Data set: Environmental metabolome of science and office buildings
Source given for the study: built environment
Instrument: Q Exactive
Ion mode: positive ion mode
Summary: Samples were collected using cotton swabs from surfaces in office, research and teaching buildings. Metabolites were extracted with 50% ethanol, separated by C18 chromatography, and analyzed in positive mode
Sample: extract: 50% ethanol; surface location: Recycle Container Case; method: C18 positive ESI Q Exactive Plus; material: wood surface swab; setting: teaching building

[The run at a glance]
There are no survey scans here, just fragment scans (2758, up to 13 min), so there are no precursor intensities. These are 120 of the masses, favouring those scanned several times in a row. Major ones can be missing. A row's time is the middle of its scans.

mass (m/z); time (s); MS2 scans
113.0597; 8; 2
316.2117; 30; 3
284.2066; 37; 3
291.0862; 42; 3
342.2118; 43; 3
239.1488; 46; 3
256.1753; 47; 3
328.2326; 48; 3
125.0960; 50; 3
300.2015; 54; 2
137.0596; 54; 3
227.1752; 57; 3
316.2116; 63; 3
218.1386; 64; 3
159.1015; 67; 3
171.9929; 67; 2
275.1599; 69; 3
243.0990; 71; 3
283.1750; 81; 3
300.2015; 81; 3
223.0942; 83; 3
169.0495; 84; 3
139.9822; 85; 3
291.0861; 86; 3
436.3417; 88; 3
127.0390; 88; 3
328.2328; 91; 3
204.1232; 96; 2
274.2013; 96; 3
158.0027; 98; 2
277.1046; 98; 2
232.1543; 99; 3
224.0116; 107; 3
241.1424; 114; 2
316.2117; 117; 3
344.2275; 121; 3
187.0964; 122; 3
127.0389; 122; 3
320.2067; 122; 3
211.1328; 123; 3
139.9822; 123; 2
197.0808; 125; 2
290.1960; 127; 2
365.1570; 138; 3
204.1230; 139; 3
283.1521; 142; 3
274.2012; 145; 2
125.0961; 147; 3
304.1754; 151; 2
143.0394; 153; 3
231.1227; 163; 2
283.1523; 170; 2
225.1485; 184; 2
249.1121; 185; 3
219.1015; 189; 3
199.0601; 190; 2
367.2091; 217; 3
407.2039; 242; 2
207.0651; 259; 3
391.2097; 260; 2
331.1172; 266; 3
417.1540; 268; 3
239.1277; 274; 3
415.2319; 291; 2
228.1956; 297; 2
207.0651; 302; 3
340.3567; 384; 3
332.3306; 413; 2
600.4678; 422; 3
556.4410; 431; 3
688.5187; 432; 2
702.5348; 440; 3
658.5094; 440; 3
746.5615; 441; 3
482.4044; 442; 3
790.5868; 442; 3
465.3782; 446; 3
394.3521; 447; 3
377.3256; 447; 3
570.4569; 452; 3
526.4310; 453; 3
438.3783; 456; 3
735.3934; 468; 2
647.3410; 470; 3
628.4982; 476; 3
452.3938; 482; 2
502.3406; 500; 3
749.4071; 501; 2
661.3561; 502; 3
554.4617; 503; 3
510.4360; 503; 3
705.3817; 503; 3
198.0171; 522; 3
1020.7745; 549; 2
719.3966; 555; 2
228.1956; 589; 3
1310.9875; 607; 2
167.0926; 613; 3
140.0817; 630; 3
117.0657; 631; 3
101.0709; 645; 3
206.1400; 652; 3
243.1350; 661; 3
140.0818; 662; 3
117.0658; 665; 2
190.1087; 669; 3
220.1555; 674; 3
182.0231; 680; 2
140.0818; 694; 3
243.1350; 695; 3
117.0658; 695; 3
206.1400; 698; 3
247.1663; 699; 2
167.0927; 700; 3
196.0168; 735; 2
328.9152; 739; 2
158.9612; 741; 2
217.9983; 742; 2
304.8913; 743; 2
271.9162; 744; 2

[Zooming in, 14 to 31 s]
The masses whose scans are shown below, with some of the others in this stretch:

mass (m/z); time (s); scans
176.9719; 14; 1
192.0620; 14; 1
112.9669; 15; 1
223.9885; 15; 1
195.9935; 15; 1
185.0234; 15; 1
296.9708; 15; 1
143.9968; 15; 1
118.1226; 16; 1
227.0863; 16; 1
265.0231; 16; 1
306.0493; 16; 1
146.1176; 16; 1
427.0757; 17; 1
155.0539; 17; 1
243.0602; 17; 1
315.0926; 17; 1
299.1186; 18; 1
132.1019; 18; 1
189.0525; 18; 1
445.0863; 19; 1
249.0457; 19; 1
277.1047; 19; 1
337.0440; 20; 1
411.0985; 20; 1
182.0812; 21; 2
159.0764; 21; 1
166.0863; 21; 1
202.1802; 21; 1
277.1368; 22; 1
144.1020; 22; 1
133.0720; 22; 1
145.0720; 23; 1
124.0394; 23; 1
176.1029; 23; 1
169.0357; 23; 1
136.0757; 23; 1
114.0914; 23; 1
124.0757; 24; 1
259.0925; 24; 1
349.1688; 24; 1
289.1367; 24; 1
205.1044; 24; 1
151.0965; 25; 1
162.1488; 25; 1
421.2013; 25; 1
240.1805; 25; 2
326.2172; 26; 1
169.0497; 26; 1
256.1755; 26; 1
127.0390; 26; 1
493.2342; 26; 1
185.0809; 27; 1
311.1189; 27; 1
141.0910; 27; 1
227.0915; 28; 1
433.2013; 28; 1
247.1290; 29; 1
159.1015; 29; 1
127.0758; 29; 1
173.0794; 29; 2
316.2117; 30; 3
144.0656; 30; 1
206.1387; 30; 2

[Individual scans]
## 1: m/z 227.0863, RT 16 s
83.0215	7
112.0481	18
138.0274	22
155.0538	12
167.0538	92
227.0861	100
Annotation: Likely siloxane background ion.

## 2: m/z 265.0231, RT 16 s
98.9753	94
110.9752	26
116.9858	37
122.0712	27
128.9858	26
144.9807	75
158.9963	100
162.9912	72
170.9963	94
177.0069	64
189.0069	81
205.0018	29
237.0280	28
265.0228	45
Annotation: Reads as calcium adduct ion (CaC7H13O8+).

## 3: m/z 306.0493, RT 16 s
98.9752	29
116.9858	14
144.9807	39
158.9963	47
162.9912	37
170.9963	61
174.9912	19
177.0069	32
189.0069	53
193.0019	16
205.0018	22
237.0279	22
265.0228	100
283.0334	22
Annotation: Likely metal adduct ion.

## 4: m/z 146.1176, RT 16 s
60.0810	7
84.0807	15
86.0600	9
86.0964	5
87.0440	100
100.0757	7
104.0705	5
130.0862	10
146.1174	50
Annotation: Peaks explained: 130.0862 C6H12NO2+, 87.0440 C4H7O2+, 86.0600 C4H8NO+, 84.0807 C5H10N+. The ion is C7H16NO2+.

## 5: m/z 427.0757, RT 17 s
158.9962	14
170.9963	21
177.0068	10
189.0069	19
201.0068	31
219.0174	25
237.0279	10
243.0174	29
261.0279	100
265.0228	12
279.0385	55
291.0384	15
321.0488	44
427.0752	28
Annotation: Losses from the precursor: C6H10O5 to 265.0228. Candidate ion formulas, none certain: C16H21NaO10P+, score 0.17; C11H25O13P2+, score 0.15. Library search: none.

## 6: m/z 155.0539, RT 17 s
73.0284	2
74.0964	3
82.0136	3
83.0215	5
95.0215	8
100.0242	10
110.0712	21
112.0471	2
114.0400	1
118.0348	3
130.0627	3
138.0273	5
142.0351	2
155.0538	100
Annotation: Losses from the precursor: NH3 to 138.0273. Assigned ions: 138.0273 C3H5N3NaO2+, 95.0215 C2H4N2NaO+. Likely formula C3H8N4O2 ([M+Na]+, ion C3H8N4NaO2+).
Ranked candidates for C3H8N4O2 [M+Na]+: methylenediurea, NC(=O)NCNC(N)=O 42%; other 58%

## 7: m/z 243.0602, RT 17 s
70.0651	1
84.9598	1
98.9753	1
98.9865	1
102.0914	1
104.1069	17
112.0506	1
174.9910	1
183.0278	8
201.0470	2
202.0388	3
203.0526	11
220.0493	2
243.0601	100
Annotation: Best ion formula, uncertain: C5H12KN6O3+. Another ion of the same compound would help confirm this.

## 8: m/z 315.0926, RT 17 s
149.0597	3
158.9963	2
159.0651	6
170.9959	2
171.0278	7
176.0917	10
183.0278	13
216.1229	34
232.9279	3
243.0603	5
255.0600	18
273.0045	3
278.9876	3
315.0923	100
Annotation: Likely formula C7H16N8O4 ([M+K]+, ion C7H16KN8O4+). Another ion of the same compound would help confirm this.

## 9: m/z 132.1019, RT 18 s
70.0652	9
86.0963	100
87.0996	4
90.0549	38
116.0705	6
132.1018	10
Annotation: The ion is C6H14NO2+. Class: Carboxylic acids and derivatives.

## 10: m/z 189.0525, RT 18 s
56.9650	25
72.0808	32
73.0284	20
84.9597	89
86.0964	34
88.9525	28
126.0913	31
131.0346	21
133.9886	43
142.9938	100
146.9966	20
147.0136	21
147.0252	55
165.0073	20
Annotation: Fragments with one fitting formula: 73.0284 C3H5O2+, 72.0808 C4H10N+. No confident formula. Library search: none.

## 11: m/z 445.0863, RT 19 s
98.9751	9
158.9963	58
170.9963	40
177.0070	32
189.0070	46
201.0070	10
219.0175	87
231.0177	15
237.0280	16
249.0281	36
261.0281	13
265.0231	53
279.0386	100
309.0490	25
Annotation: Losses from the precursor: C6H12O6 to 265.0231. Candidate ion formulas, none certain: C16H23NaO11P+, score 0.24; C11H27O14P2+, score 0.15. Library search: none.

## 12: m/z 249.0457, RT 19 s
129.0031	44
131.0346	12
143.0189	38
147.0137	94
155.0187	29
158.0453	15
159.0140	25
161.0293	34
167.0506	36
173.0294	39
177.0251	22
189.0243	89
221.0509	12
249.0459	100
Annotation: Losses from the precursor: CO to 221.0509, C2H4O2 to 189.0243. No confident formula. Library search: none.

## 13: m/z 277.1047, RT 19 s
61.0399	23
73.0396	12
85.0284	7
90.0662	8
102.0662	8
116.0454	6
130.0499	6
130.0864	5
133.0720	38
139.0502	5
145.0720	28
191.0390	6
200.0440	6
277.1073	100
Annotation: Fragments with one fitting formula: 139.0502 C6H7N2O2+, 130.0499 C5H8NO3+, 102.0662 C3H8N3O+, 85.0284 C4H5O2+, 73.0396 C2H5N2O+. Candidate ion formulas, none certain: C11H13N6O3+, score 0.10. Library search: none.

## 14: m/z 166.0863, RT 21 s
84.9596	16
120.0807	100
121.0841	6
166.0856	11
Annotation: Tentative: Phenylalanine (C9H11NO2, [M+H]+), NC(Cc1ccccc1)C(=O)O, or a close isomer. Compound class: Carboxylic acids and derivatives.

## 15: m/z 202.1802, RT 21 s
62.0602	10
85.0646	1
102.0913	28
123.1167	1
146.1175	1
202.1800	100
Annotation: Assigned ions: 123.1167 C9H15+, 102.0913 C5H12NO+, 62.0602 C2H8NO+. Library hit: 4-Hydroxy-1-(2-hydroxyethyl)-2,2,6,6-tetramethylpiperidine; C11H23NO2; [M+H]+; CC1(C)CC(O)CC(C)(C)N1CCO.

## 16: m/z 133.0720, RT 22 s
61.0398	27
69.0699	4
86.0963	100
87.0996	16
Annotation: The ion is C3H9N4O2+. Possibly formed in the source. Much of the strong signal is not assigned to this ion.

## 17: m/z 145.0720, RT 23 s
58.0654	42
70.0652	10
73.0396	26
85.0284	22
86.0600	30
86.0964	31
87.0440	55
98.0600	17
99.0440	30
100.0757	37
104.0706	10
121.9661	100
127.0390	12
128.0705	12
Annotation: Best ion formula, uncertain: C4H9N4O2+. Possibly formed in the source.

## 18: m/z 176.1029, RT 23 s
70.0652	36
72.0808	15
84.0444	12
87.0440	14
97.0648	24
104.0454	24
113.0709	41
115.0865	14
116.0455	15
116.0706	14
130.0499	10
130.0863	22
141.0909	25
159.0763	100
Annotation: Peaks explained: 159.0763 C6H11N2O3+, 113.0709 C5H9N2O+, 72.0808 C4H10N+, 70.0652 C4H8N+. Likely formula C6H13N3O3 ([M+H]+, ion C6H14N3O3+).
Ranked candidates for C6H13N3O3 [M+H]+: Citrulline, NC(=O)NCCCC(N)C(=O)O 47%; other 53%

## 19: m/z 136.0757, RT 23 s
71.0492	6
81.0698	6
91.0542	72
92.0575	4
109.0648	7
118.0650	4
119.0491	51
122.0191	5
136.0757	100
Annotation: Fragments: 119.0491 C8H7O+, 118.0650 C8H8N+, 109.0648 C7H9O+, 91.0542 C7H7+, 81.0698 C6H9+, 71.0492 C4H7O+. The ion is C8H10NO+. Possibly formed in the source.

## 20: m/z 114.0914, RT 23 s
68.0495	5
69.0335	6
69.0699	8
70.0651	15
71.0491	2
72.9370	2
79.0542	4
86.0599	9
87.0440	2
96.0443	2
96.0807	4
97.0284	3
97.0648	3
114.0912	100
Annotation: The ion is C6H12NO+.

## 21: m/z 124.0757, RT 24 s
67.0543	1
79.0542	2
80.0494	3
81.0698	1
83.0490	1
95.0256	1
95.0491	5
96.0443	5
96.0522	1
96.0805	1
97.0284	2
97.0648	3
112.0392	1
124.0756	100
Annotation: The ion is C7H10NO+.

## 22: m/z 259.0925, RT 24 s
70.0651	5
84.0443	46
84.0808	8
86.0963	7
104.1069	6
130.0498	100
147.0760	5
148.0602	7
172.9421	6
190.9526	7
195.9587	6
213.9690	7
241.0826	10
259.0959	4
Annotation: Fragments: 241.0826 C10H13N2O5+, 130.0498 C5H8NO3+, 84.0443 C4H6NO+. The ion is C10H15N2O6+. Class: Carboxylic acids and derivatives.

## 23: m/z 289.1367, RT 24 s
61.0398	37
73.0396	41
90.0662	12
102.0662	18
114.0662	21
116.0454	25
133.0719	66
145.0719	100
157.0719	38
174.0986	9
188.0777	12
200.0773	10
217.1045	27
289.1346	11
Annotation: The ion is C8H17N8O4+.

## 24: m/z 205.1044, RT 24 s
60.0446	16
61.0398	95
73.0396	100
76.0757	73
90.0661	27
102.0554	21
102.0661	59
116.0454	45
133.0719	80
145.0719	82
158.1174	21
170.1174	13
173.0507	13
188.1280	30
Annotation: The ion is C5H13N6O3+. Possibly formed in the source.

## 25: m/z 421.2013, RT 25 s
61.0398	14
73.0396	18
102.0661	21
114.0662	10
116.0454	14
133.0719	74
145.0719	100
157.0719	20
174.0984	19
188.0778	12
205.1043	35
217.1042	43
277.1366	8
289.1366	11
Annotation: Fragments with one fitting formula: 114.0662 C4H8N3O+, 102.0661 C3H8N3O+, 73.0396 C2H5N2O+. Candidate ion formulas, none certain: C19H29N6O3S+, score 0.20. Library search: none.

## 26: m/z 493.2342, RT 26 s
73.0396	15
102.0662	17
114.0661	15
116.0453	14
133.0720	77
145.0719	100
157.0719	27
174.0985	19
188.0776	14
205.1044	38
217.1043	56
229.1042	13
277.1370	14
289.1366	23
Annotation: Fragments with one fitting formula: 114.0661 C4H8N3O+, 102.0662 C3H8N3O+, 73.0396 C2H5N2O+. No confident formula. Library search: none.

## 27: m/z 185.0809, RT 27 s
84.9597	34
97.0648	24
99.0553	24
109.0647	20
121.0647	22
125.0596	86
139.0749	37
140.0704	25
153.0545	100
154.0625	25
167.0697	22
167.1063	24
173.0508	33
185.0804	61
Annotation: Fragments: 153.0545 C8H9O3+, 125.0596 C7H9O2+. Formula only (level 4): C9H12O4, [M+H]+.

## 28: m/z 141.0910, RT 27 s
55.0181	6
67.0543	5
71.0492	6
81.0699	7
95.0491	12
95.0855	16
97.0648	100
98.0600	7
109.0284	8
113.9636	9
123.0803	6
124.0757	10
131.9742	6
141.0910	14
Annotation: The ion is C8H13O2+.

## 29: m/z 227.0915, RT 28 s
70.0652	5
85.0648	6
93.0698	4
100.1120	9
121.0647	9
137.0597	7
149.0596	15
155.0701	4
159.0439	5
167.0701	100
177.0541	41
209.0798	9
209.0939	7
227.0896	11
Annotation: Assigned ions: 177.0541 C10H9O3+, 167.0701 C9H11O3+. Likely formula C11H14O5 ([M+H]+, ion C11H15O5+).

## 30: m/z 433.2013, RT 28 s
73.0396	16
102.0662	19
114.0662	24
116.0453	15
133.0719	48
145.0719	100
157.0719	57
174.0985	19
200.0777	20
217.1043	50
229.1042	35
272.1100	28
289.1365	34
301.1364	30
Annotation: Possibly a dimer of the ion at 217.1043. Fragments with one fitting formula: 114.0662 C4H8N3O+, 102.0662 C3H8N3O+, 73.0396 C2H5N2O+. Candidate ion formulas, none certain: C20H29N6O3S+, score 0.28. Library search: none.

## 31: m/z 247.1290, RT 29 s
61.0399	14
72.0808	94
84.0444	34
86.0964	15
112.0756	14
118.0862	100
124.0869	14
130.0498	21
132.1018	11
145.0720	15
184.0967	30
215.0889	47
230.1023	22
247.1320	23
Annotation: Likely formula C10H18N2O5 ([M+H]+, ion C10H19N2O5+). Class: Carboxylic acids and derivatives.
Ranked candidates for C10H18N2O5 [M+H]+: gamma-glutamylvaline, CC(C)C(NC(=O)CCC(N)C(=O)O)C(=O)O 19%; 2-amino-5-[[(1S)-1-carboxybutyl]amino]-5-oxopentanoic acid, CCCC(NC(=O)CCC(N)C(=O)O)C(=O)O 8%; other 73%

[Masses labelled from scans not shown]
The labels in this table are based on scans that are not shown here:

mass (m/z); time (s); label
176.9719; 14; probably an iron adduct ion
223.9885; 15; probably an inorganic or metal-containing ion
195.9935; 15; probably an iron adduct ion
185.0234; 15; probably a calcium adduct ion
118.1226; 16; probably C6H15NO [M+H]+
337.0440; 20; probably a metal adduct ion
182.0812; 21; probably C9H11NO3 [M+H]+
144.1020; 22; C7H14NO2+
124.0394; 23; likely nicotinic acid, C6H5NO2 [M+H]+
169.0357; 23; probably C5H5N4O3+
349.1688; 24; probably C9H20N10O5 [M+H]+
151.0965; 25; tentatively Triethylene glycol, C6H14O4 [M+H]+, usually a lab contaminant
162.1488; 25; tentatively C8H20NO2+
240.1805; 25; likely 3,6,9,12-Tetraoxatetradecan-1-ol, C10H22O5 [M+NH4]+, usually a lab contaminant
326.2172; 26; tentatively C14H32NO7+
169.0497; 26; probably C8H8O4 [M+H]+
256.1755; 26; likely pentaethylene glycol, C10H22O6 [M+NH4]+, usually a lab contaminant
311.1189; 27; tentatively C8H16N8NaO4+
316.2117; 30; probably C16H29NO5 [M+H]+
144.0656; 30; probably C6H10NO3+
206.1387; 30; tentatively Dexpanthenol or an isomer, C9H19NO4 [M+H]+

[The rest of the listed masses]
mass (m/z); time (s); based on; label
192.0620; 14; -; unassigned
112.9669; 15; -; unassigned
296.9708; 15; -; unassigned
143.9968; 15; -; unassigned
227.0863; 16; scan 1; probably a siloxane background ion
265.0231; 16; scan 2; probably a calcium adduct ion
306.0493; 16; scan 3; probably a metal adduct ion
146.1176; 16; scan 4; C7H16NO2+
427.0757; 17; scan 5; unassigned
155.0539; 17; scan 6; probably C3H8N4O2 [M+Na]+
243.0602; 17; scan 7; tentatively C5H12KN6O3+
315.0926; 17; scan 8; probably C7H16N8O4 [M+K]+
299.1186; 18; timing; probably [M+Na]+ of the molecule that gives 315.0926 (C7H16N8O4)
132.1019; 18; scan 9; C6H14NO2+
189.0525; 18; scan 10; unassigned
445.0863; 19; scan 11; unassigned
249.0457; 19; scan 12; unassigned
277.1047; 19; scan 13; unassigned
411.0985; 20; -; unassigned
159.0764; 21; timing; probably [M+H-NH3]+ of the molecule that gives 176.1029 (C6H13N3O3)
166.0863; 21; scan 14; tentatively Phenylalanine or an isomer, C9H11NO2 [M+H]+
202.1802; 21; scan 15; putatively 4-Hydroxy-1-(2-hydroxyethyl)-2,2,6,6-tetramethylpiperidine, C11H23NO2 [M+H]+, usually a lab contaminant
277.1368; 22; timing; probably [M+H]+ of the molecule that gives 315.0926 (C7H16N8O4)
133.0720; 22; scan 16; probably C3H9N4O2+ (the spectrum may be mixed)
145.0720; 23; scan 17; tentatively C4H9N4O2+
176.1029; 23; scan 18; probably C6H13N3O3 [M+H]+
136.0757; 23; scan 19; C8H10NO+
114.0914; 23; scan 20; C6H12NO+
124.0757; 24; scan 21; C7H10NO+
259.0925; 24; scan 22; C10H15N2O6+
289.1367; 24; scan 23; C8H17N8O4+
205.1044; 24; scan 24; C5H13N6O3+
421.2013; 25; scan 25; unassigned
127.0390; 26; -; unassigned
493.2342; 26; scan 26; unassigned
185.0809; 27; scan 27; probably C9H12O4 [M+H]+
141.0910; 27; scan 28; C8H13O2+
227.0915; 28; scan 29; probably C11H14O5 [M+H]+
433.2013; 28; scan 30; unassigned
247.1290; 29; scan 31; probably C10H18N2O5 [M+H]+
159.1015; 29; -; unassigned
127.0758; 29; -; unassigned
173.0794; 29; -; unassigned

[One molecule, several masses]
- At 17 s, 3 masses probably come from one molecule, C7H16N8O4: 315.0926 [M+K]+, 277.1368 [M+H]+ and 299.1186 [M+Na]+.
- At 23 s, 2 masses probably come from one molecule, C6H13N3O3: 176.1029 [M+H]+ and 159.0764 [M+H-NH3]+.